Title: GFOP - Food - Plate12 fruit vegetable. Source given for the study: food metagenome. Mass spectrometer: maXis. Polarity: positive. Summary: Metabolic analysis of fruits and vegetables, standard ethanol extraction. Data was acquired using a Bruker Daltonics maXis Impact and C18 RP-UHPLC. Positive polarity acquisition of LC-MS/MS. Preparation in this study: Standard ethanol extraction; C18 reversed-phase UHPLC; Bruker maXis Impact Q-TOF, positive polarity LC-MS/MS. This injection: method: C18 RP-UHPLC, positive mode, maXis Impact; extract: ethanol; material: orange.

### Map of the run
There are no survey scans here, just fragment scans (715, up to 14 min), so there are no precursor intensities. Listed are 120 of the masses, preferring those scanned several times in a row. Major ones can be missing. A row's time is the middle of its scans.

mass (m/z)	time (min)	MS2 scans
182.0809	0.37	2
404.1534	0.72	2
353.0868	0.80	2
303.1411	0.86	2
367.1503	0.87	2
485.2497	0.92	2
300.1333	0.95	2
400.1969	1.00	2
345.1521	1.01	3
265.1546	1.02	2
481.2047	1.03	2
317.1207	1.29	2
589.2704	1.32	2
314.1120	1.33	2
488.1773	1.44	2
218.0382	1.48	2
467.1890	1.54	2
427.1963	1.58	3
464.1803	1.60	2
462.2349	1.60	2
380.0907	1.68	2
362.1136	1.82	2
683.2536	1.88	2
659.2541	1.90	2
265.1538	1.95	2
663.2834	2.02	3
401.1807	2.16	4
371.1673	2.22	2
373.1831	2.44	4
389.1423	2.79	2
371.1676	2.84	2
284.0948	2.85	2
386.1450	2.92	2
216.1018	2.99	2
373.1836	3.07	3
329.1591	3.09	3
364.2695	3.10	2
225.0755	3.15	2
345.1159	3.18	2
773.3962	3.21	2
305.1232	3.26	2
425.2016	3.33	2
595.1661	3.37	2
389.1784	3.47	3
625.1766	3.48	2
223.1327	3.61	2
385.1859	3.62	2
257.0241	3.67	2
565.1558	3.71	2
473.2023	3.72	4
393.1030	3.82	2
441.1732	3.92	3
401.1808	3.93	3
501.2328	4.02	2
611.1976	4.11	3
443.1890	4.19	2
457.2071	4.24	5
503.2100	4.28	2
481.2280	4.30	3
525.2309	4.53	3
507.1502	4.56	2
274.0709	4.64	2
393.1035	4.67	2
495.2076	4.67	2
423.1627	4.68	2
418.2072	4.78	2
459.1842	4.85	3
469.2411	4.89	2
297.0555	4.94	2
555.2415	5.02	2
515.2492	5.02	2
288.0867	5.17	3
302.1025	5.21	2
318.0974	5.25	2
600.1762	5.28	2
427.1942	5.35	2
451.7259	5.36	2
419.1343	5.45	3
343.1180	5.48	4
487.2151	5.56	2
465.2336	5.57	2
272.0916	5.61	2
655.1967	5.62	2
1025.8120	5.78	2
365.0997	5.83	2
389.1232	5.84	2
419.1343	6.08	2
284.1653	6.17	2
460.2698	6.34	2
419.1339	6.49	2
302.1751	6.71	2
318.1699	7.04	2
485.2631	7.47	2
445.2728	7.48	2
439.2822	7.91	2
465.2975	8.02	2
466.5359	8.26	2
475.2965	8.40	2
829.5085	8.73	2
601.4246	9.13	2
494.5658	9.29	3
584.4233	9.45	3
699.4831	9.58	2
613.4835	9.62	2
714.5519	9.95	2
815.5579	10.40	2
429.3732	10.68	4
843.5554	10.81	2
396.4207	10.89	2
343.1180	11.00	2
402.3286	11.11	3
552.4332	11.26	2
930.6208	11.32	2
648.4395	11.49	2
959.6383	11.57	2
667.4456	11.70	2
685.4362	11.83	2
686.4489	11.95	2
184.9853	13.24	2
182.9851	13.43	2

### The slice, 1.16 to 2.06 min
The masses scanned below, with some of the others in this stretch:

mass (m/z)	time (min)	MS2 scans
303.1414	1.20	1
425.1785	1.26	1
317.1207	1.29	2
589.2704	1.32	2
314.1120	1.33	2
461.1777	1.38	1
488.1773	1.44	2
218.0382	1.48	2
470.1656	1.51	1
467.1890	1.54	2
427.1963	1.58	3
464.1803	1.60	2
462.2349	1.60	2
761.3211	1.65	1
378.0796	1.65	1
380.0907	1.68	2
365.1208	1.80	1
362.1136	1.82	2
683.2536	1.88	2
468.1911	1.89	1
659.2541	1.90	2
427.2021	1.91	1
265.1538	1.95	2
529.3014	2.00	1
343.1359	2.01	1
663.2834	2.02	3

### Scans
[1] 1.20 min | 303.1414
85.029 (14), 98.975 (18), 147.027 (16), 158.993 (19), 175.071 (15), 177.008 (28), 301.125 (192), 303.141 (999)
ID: Ranked ion formulas (unconfirmed): C18H23O2S+ 0.24. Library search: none.

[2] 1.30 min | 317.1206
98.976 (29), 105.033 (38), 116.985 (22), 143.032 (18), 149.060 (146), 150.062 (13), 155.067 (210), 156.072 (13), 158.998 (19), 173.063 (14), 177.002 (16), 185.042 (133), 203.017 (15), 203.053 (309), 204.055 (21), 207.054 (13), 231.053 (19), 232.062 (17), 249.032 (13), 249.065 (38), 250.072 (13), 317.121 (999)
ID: Ion C12H22NaO8+, likely [M+Na]+ of C12H22O8; structure open. Confidence 0.97.
Peaks:
105.033 C7H5O+
143.032 C4H8NaO4+ (loss of C8H14O4)
149.060 C9H9O2+
155.067 C6H12NaO3+ (loss of C6H10O5)
177.002 C5H5O7+
185.042 C6H10NaO5+ (loss of C6H12O3)
203.017 C5H8NaO7+ (loss of C7H14O)
203.053 C6H12NaO6+ (loss of C6H10O2)
317.121 C12H22NaO8+ (precursor)

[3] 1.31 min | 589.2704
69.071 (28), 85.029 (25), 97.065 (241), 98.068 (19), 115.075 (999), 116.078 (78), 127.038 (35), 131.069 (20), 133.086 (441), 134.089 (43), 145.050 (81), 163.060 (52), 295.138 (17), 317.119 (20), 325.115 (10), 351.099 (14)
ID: Fragments with one fitting formula: 115.075 C6H11O2+, 97.065 C6H9O+. No confident formula. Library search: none.

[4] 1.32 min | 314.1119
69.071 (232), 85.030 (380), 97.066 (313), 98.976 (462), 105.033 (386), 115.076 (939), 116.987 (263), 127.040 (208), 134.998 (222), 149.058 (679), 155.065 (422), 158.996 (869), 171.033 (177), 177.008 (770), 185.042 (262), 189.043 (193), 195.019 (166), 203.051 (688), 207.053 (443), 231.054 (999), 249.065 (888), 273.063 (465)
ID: Fragments with one fitting formula: 115.076 C6H11O2+, 69.071 C5H9+. No confident formula. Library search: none.

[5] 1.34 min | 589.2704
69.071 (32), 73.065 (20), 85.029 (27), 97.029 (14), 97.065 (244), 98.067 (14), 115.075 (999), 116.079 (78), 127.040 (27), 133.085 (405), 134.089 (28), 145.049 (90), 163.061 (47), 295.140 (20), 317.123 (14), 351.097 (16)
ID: Fragments with one fitting formula: 115.075 C6H11O2+, 97.065 C6H9O+. Ranked ion formulas (unconfirmed): C37H37N2O5+ 0.14. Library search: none.

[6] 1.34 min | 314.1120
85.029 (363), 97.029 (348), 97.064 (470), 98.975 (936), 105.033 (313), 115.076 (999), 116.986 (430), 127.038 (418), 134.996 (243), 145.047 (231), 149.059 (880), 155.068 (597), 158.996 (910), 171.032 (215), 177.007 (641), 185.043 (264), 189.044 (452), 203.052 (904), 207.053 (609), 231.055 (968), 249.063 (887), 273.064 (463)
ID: Fragments with one fitting formula: 115.076 C6H11O2+, 97.029 C5H5O2+. No confident formula. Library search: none.

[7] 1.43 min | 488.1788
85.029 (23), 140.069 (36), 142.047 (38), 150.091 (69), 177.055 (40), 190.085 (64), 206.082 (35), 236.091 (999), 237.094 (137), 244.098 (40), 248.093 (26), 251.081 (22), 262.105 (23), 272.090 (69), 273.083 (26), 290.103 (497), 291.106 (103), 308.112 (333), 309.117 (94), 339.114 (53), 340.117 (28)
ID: Ion C21H30NO12+, likely [M+H]+ of C21H29NO12; structure open. Confidence 0.85.
Peaks:
150.091 C9H12NO+
190.085 C11H12NO2+
236.091 C12H14NO4+
290.103 C15H16NO5+ (loss of C6H14O7)
308.112 C15H18NO6+ (loss of C6H12O6)

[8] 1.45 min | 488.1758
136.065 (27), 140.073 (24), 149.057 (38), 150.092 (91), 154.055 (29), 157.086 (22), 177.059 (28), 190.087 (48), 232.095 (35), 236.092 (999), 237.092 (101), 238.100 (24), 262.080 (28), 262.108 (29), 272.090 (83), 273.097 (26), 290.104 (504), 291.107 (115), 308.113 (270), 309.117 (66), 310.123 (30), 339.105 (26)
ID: Ion C21H30NO12+, likely [M+H]+ of C21H29NO12; structure open. Confidence 0.85.
Peaks:
190.087 C11H12NO2+
236.092 C12H14NO4+
237.092 C16H13O2+
308.113 C15H18NO6+ (loss of C6H12O6)

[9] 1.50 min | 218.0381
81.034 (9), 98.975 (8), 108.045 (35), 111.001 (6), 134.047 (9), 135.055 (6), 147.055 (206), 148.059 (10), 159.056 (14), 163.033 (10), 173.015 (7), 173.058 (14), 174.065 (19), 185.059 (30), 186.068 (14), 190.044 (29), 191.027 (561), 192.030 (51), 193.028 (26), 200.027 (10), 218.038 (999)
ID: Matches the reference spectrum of 5-Hydroxythiabendazole. Formula C10H7N3OS, ion [M+H]+, structure c1(-c2nc3ccc(O)cc3[nH]2)cscn1. (Benzimidazoles).
Peaks:
81.034 C5H5O+ (loss of C5H3N3S)
108.045 C6H6NO+ (loss of C4H2N2S)
111.001 C4H3N2S+ (loss of C6H5NO)
147.055 C8H7N2O+ (loss of C2HNS)
159.056 C9H7N2O+ (loss of CHNS)
163.033 C8H7N2S+ (loss of C2HNO)
190.044 C9H8N3S+ (loss of CO)
191.027 C9H7N2OS+ (loss of HCN)
200.027 C10H6N3S+ (loss of H2O)
218.038 C10H8N3OS+ (precursor)

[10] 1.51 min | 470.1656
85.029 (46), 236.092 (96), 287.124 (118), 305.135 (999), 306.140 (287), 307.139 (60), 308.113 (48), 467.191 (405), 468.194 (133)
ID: The ion is C21H28NO11+. This scan alone may not settle the call.

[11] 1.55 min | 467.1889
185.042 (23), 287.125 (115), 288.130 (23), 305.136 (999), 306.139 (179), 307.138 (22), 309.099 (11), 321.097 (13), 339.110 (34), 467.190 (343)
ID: Ion C21H32NaO10+, likely [M+Na]+ of C21H32O10; structure open. Confidence 0.98.
Peaks:
287.125 C15H20NaO4+ (loss of C6H12O6)
305.136 C15H22NaO5+ (loss of C6H10O5)
467.190 C21H32NaO10+ (precursor)

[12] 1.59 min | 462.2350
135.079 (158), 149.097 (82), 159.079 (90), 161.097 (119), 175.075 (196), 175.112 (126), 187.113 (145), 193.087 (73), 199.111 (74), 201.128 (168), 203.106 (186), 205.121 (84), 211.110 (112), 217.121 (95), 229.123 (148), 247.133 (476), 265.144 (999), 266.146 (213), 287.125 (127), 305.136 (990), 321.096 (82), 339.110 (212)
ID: Appears at about the same time as scan 11, and together they fit one molecule, C21H32O10, as [M+Na]+ there and [M+NH4]+ here. That would make the ion C21H36NO10+.
Peaks:
149.097 C10H13O+
175.075 C11H11O2+
175.112 C12H15O+
193.087 C11H13O3+
199.111 C14H15O+
201.128 C14H17O+
203.106 C13H15O2+
229.123 C15H17O2+
247.133 C15H19O3+
265.144 C15H21O4+ (loss of C6H15NO6)

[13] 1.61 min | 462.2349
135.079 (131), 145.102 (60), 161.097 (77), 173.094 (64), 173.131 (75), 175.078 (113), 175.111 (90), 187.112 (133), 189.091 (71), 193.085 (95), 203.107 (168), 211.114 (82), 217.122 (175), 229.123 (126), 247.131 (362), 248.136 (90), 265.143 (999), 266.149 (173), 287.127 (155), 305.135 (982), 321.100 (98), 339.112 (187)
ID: Elutes with scan 11, and the two masses fit one molecule, C21H32O10, as [M+Na]+ there and [M+NH4]+ here. So this ion is probably C21H36NO10+.

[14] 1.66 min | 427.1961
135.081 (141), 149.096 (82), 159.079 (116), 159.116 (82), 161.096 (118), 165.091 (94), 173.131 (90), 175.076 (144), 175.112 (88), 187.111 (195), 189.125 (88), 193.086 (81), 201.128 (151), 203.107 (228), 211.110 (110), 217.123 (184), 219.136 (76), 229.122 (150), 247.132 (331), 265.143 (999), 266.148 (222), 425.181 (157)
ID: Ion C21H31O9+, likely [M+H]+ of C21H30O9; structure open. Confidence 0.92.
Peaks:
135.081 C9H11O+
149.096 C10H13O+
159.116 C12H15+
161.096 C11H13O+
165.091 C10H13O2+
175.076 C11H11O2+
175.112 C12H15O+
187.111 C13H15O+
193.086 C11H13O3+
201.128 C14H17O+
203.107 C13H15O2+
217.123 C14H17O2+
229.122 C15H17O2+ (loss of C6H14O7)
247.132 C15H19O3+ (loss of C6H12O6)
265.143 C15H21O4+ (loss of C6H10O5)

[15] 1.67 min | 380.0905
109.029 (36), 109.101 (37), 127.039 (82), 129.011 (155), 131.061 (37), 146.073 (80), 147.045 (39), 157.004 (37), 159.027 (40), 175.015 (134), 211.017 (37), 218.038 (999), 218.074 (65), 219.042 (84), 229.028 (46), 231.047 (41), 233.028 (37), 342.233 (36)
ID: Losses from the precursor: C6H10O5 to 218.038. Fragments with one fitting formula: 127.039 C6H7O3+. No confident formula. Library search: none.

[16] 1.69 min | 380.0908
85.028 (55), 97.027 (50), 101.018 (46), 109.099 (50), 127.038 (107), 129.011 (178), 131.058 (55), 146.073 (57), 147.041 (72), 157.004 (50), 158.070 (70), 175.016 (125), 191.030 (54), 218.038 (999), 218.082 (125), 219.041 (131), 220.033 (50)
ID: Losses from the precursor: C6H10O5 to 218.038. Fragments with one fitting formula: 85.028 C4H5O2+. No confident formula. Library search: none.

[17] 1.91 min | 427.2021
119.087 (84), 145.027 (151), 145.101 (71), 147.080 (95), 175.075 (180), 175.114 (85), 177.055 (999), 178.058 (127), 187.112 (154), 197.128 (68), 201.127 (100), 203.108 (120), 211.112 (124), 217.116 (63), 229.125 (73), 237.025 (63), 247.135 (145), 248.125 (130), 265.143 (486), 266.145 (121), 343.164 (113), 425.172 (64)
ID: Fragments with one fitting formula: 145.101 C11H13+. No confident formula. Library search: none.

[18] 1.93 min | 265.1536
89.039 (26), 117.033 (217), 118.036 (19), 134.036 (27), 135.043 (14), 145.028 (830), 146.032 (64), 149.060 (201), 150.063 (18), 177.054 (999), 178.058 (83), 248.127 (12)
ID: C14H20N2O3, seen as [M+H]+. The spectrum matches Feruloylputrescine, COc1cc(C=CC(=O)NCCCCN)ccc1O (MSI level 2). Class: Phenylpropanoids and polyketides / Cinnamic acids and derivatives.
Peaks:
89.039 C7H5+ (loss of C7H16N2O3)
117.033 C8H5O+ (loss of C6H16N2O2)
145.028 C9H5O2+
149.060 C9H9O2+ (piece *C=Cc1ccc(O)c(OC)c1)
177.054 C10H9O3+ feruloyl acylium

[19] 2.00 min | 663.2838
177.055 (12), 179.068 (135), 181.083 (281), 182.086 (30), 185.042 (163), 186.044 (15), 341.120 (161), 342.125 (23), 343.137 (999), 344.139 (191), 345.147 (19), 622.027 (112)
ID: Ranked ion formulas (unconfirmed): C28H48NaO16+ 0.30. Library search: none.

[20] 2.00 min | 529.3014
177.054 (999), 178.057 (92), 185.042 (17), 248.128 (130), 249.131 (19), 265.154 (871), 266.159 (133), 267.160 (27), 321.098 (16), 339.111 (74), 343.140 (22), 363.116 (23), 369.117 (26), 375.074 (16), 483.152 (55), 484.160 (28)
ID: Elutes with scan 18, and the two masses fit one molecule, C14H20N2O3, as [M+H]+ there and [2M+H]+ here. So this ion is probably C28H41N4O6+.
Peaks:
177.054 C10H9O3+
248.128 C14H18NO3+
265.154 C14H21N2O3+

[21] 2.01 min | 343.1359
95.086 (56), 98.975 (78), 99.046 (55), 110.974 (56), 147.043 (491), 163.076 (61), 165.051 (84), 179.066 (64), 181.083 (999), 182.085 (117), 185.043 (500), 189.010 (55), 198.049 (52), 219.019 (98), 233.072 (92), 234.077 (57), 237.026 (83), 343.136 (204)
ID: Ion C14H24NaO8+, likely [M+Na]+ of C14H24O8; structure open. Confidence 0.92.
Peaks:
95.086 C7H11+
147.043 C9H7O2+
163.076 C10H11O2+
165.051 C7H10NaO3+ (loss of C7H14O5)
181.083 C8H14NaO3+ (loss of C6H10O5)
185.043 C6H10NaO5+ (loss of C8H14O3)
343.136 C14H24NaO8+ (precursor)

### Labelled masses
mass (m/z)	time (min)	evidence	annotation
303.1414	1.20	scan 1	unlabelled
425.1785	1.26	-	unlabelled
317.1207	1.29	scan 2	probably C12H22O8 [M+Na]+
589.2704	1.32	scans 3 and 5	unlabelled
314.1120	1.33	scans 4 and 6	unlabelled
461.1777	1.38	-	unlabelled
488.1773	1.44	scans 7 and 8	probably C21H29NO12 [M+H]+
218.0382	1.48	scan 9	putatively 5-Hydroxythiabendazole, C10H7N3OS [M+H]+
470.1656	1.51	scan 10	probably C21H28NO11+
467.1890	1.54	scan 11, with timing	probably [M+Na]+ of the molecule that gives 462.2349 (C21H32O10)
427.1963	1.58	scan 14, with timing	probably [M+H-H2O]+ of the molecule that gives 462.2349 (C21H32O10)
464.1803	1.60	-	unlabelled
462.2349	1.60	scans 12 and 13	probably C21H32O10 [M+NH4]+
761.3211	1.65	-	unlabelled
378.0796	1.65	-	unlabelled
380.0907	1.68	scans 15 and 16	unlabelled
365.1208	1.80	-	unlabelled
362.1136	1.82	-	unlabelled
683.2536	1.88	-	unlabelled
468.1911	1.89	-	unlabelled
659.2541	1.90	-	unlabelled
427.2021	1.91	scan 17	unlabelled
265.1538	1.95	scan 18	putatively Feruloylputrescine, C14H20N2O3 [M+H]+
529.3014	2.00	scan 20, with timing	probably [2M+H]+ of the molecule that gives 265.1538 (putatively Feruloylputrescine)
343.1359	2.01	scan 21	probably C14H24O8 [M+Na]+
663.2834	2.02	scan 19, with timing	probably [2M+Na]+ of the molecule that gives 343.1359 (C14H24O8)

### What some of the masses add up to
- At 1.60 min, 3 masses probably come from one molecule, C21H32O10: 462.2349 [M+NH4]+, 467.1890 [M+Na]+ and 427.1963 [M+H-H2O]+.
- At 1.95 min, 2 masses probably come from one molecule, putatively Feruloylputrescine (C14H20N2O3): 265.1538 [M+H]+ and 529.3014 [2M+H]+.
- At 2.01 min, 2 masses probably come from one molecule, C14H24O8: 343.1359 [M+Na]+ and 663.2834 [2M+Na]+.